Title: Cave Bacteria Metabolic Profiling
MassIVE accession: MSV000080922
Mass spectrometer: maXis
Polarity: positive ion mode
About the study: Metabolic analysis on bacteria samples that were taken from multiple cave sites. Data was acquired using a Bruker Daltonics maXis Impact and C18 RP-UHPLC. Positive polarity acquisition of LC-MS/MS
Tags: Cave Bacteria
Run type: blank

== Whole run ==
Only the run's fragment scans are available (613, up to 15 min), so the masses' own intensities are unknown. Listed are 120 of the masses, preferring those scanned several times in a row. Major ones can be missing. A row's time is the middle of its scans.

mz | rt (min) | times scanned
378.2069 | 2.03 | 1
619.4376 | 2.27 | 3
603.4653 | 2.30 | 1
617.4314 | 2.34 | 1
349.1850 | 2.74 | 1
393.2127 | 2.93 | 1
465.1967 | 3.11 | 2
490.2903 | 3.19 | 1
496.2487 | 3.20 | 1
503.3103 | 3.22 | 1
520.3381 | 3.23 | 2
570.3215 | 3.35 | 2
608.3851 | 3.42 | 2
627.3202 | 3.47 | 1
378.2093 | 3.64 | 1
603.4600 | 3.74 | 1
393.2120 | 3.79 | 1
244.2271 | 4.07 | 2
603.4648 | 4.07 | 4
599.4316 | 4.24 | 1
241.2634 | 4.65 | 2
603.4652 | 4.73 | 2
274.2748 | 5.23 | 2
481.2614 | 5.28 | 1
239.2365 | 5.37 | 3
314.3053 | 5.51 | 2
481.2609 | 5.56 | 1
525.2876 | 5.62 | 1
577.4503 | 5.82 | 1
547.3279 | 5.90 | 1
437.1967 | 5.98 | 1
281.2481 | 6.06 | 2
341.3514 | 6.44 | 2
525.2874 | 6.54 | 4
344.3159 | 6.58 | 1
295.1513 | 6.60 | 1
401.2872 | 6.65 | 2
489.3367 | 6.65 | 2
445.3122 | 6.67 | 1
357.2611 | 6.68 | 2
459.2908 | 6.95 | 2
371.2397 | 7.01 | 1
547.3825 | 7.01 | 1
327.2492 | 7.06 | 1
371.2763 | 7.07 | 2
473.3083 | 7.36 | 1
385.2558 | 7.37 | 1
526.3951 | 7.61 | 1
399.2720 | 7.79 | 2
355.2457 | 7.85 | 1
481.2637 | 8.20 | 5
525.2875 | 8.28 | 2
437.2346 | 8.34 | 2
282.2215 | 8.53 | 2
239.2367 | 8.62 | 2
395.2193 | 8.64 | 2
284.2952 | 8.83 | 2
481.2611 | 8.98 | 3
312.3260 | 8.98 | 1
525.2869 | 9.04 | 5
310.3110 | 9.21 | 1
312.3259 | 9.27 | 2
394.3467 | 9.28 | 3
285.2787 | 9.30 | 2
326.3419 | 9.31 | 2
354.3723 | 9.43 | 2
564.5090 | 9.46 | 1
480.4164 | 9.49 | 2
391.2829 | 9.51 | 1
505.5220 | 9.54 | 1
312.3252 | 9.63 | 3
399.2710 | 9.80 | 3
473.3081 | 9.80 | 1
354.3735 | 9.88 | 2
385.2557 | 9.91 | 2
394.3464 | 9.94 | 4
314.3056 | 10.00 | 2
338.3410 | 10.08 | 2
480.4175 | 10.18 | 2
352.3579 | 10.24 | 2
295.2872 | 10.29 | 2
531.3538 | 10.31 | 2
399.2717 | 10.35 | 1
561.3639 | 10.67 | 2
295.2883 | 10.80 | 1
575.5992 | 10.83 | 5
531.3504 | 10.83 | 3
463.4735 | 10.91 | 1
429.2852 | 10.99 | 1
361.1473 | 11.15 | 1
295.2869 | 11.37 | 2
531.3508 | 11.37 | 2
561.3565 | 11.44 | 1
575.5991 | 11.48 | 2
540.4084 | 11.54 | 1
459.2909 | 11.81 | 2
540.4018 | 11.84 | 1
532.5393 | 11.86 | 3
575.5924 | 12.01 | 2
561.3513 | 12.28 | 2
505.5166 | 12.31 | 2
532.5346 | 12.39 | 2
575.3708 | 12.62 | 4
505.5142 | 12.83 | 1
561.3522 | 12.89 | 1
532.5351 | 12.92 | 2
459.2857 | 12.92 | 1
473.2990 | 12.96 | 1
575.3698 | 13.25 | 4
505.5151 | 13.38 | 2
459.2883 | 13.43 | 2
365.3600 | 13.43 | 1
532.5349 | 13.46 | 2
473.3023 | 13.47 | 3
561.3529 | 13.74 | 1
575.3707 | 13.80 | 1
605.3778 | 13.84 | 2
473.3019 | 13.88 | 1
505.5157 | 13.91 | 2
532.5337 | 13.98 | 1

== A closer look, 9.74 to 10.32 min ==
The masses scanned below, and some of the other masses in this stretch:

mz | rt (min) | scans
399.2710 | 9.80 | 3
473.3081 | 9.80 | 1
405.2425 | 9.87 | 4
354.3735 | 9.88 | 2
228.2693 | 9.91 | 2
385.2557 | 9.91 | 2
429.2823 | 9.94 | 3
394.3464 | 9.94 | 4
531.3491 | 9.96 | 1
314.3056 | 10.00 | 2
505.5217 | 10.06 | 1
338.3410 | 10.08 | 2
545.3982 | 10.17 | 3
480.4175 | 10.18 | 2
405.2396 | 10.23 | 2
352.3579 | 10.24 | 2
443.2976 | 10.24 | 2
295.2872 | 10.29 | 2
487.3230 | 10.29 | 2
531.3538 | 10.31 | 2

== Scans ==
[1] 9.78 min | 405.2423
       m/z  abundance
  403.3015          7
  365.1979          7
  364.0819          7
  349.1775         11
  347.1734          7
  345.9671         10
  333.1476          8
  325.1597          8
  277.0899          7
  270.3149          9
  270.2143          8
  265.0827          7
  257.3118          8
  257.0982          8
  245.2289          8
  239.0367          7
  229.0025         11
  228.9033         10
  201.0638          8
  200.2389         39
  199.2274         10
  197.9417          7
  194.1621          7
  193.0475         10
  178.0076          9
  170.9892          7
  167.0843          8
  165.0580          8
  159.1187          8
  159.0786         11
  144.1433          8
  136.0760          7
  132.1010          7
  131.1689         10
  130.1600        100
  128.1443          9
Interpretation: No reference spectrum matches. Formula: undetermined. Losses from the precursor: C4H8 to 349.1775. Low-mass fragments fit 130.1600 C8H20N+, 128.1443 C8H18N+.

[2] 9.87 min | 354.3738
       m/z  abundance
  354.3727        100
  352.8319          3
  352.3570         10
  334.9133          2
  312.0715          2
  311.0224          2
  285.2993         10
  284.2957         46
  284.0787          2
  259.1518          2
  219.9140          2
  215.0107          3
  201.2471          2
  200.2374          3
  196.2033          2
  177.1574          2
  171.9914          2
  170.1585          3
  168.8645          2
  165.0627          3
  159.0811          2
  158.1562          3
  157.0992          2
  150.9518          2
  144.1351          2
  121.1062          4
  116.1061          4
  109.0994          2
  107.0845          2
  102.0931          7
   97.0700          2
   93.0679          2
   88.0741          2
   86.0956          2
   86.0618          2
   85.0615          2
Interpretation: Assigned product ions: 284.2957 C18H38NO+, 102.0931 C5H12NO+. Ion C23H48NO+, likely [M+H]+ of C23H47NO; structure open. Estimated probability 0.85. Class: Fatty Acyls.
Chance of each structure for C23H47NO [M+H]+:
- amylamine-C18:0, CCCCCCCCCCCCCCCCCC(=O)NCCCCC: 0.13
- N-(3-methylbutyl)octadecanamide, CCCCCCCCCCCCCCCCCC(=O)NCCC(C)C: 0.12
- something else: 0.75

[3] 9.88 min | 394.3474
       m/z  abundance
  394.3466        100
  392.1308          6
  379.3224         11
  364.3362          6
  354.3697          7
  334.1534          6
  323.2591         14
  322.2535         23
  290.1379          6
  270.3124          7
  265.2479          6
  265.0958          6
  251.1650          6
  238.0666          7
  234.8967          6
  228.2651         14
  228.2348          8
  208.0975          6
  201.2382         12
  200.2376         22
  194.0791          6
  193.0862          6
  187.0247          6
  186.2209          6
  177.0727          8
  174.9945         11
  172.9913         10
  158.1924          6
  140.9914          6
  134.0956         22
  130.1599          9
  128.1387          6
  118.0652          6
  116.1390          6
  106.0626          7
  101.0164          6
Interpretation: Best ion formula, uncertain: C28H44N+.

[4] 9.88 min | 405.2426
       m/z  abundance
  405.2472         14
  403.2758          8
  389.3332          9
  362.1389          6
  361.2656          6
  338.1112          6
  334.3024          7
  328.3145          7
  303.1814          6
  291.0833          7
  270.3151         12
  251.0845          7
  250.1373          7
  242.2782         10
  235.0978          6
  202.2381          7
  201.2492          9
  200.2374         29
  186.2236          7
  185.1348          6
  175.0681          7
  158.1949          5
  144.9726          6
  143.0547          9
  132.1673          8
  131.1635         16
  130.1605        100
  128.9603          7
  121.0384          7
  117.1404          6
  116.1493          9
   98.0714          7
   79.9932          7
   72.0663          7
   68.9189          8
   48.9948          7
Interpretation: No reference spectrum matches. Formula: undetermined. Low-mass fragments fit 130.1605 C8H20N+, 117.1404 C6H17N2+.

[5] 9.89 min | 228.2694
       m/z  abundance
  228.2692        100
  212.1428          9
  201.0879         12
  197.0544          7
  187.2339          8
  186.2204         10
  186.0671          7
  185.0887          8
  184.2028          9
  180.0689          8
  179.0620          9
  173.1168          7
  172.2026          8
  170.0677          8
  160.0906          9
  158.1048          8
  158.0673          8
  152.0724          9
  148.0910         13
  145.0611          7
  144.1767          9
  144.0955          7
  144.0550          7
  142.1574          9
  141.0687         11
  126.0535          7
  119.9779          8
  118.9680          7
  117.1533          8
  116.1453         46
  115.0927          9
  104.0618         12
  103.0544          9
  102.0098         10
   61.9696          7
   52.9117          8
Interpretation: Best ion formula, uncertain: C15H34N+. A better scan would help confirm this.

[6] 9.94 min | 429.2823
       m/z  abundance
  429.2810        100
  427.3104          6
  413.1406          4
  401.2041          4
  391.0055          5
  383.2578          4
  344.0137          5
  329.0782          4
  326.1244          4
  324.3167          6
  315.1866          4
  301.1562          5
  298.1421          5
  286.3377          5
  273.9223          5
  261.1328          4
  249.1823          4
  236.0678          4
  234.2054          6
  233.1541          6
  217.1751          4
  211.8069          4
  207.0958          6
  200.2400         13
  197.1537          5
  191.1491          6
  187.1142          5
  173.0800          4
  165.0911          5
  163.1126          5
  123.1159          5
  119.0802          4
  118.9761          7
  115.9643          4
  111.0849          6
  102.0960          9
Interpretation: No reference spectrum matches. Formula: undetermined. Low-mass fragments fit 119.0802 C4H11N2O2+.

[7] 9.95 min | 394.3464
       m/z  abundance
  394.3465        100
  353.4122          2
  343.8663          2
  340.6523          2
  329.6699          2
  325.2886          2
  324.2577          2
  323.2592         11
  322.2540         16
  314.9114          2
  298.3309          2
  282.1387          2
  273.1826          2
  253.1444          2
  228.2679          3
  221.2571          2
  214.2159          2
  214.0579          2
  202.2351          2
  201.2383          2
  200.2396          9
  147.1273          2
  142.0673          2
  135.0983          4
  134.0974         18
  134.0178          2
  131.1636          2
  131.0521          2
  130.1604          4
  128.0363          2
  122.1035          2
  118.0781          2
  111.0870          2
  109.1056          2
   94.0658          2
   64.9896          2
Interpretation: Ion C28H44N+, likely [M+H]+ of C28H43N; structure open. Estimated probability 0.88. Class: Benzene and substituted derivatives.
Chance of each structure for C28H43N [M+H]+:
- DODPA, CC(C)(C)CC(C)(C)c1ccc(Nc2ccc(C(C)(C)CC(C)(C)C)cc2)cc1: 0.37
- something else: 0.63

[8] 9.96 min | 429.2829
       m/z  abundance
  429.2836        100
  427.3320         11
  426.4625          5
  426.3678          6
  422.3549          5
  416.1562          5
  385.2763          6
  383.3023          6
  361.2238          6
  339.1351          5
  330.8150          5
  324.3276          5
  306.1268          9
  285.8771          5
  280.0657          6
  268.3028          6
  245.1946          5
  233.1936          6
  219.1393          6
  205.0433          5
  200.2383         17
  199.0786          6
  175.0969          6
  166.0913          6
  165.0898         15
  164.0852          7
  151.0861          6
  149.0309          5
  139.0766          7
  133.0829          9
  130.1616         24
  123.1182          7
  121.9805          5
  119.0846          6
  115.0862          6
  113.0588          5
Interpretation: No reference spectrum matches. Formula: undetermined. Losses from the precursor: C5H8 to 361.2238. Low-mass fragments fit 123.1182 C9H15+, 115.0862 C5H11N2O+.

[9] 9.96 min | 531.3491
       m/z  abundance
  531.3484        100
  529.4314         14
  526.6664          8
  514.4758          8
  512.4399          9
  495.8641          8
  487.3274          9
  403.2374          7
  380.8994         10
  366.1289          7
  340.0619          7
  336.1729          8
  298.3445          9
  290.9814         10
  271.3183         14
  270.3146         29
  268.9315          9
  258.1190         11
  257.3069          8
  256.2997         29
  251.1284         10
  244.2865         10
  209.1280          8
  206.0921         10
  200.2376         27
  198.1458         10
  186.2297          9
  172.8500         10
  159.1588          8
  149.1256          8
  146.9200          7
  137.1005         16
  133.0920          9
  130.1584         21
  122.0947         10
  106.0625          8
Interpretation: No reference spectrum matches. Formula: undetermined. Low-mass fragments fit 159.1588 C7H19N4+, 130.1584 C8H20N+.

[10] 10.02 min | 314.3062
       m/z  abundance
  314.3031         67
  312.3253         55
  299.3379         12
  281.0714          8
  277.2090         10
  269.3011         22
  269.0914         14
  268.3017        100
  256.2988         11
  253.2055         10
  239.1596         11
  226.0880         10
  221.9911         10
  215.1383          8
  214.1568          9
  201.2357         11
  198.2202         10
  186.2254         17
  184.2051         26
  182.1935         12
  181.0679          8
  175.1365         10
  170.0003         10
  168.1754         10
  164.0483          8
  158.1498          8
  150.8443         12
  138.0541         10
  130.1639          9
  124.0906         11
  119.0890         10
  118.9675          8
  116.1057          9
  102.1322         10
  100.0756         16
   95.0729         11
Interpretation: Best ion formula, uncertain: C19H40NO2+.

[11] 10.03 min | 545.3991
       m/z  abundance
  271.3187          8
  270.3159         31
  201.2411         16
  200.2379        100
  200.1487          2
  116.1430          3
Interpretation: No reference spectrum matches. Candidate ion formulas, none certain: C29H57N2O5S+, score 0.26.

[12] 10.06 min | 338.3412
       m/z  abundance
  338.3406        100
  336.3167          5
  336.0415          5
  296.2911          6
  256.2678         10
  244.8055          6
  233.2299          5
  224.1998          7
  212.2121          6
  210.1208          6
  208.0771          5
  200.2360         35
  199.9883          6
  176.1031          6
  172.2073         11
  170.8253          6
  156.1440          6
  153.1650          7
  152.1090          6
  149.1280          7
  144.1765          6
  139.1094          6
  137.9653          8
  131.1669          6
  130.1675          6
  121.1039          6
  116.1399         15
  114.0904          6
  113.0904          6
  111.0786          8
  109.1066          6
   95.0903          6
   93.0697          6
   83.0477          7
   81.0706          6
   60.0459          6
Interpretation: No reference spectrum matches. Formula: undetermined. Low-mass fragments fit 172.2073 C11H26N+, 153.1650 C11H21+, 144.1765 C9H22N+, 81.0706 C6H9+, 60.0459 C2H6NO+.

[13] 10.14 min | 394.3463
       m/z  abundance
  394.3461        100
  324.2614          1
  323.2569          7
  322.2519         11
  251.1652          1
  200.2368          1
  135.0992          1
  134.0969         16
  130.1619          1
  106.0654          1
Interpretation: Peaks explained: 322.2519 C23H32N+, 134.0969 C9H12N+. [M+H]+ of C28H43N, probably DODPA, CC(C)(C)CC(C)(C)c1ccc(Nc2ccc(C(C)(C)CC(C)(C)C)cc2)cc1. Estimated probability 0.70. Class: Benzene and substituted derivatives.
Chance of each structure for C28H43N [M+H]+:
- DODPA, CC(C)(C)CC(C)(C)c1ccc(Nc2ccc(C(C)(C)CC(C)(C)C)cc2)cc1: 0.70
- CCCCCC(C)(C)c1ccc(Nc2ccc(C(C)(C)CCCCC)cc2)cc1: 0.12
- CCC(C)(C)C(C)(C)c1ccc(Nc2ccc(C(C)(C)C(C)(C)CC)cc2)cc1: 0.04
- something else: 0.14

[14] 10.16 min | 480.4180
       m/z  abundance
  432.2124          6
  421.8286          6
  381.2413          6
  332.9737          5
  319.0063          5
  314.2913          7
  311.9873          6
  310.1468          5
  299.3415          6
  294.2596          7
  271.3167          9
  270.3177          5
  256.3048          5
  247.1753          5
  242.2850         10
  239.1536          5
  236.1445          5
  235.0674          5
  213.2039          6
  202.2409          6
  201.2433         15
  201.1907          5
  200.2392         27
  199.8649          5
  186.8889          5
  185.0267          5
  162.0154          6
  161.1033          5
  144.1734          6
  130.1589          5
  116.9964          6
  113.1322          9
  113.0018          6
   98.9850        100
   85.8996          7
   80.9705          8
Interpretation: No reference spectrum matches. Formula: undetermined. Low-mass fragments fit 144.1734 C9H22N+, 130.1589 C8H20N+, 113.1322 C8H17+.

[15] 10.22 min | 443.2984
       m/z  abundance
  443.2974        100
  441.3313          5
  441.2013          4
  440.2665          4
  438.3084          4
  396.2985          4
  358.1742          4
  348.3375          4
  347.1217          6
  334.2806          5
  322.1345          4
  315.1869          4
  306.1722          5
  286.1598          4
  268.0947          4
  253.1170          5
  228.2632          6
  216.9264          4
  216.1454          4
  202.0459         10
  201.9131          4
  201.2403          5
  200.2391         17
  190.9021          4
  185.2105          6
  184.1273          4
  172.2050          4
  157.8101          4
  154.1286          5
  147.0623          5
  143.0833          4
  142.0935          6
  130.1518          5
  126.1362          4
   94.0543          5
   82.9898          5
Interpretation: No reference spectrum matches. Formula: undetermined. Low-mass fragments fit 172.2050 C11H26N+.

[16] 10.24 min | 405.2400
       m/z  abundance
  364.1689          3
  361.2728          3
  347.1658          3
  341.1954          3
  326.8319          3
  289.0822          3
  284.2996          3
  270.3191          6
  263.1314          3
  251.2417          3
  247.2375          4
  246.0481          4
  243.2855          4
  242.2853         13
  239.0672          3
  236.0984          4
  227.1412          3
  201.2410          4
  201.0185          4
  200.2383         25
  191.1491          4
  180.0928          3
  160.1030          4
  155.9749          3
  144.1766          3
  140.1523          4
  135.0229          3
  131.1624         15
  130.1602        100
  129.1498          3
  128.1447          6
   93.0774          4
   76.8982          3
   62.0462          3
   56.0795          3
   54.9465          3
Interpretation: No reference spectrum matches. Formula: undetermined. Low-mass fragments fit 130.1602 C8H20N+, 128.1447 C8H18N+.

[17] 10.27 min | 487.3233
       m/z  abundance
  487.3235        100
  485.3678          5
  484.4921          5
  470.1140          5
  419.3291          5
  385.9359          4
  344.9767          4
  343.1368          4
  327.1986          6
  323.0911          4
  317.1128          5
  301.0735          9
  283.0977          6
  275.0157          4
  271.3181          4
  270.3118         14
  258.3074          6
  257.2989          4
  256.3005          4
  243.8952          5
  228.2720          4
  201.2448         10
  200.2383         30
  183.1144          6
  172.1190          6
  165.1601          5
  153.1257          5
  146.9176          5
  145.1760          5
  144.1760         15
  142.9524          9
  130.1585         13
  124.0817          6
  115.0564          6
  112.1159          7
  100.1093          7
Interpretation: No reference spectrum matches. Formula: undetermined. Low-mass fragments fit 144.1760 C9H22N+, 130.1585 C8H20N+.

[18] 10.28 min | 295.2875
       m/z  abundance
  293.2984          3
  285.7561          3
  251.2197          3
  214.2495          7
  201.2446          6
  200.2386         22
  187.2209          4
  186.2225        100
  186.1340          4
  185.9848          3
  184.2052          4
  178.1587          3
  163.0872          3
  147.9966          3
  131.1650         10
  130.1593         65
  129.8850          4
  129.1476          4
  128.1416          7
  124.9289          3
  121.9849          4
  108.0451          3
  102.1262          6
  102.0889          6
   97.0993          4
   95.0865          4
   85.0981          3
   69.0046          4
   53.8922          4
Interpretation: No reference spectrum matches. Candidate ion formulas, none certain: C17H35N4+, score 0.08. Low-mass fragments fit 130.1593 C8H20N+, 102.1262 C6H16N+.

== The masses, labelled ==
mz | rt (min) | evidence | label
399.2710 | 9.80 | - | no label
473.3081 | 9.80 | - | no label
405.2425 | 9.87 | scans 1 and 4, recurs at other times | no label (perhaps background, or a peak's tail)
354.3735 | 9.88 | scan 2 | probably C23H47NO [M+H]+
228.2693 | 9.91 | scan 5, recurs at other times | tentatively C15H34N+ (perhaps background, or a peak's tail)
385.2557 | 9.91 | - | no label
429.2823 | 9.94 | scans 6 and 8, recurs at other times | no label (perhaps background, or a peak's tail)
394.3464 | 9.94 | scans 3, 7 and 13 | likely DODPA, C28H43N [M+H]+, usually a lab contaminant
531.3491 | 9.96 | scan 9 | no label
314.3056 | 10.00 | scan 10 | tentatively C19H40NO2+
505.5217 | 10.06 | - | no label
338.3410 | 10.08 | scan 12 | no label
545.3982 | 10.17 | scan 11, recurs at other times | no label (perhaps background, or a peak's tail)
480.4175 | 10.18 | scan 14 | no label
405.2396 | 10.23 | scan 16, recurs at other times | no label (perhaps background, or a peak's tail)
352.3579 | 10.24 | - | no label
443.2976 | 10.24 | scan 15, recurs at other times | no label (perhaps background, or a peak's tail)
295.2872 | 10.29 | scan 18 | no label
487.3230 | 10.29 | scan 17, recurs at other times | no label (perhaps background, or a peak's tail)
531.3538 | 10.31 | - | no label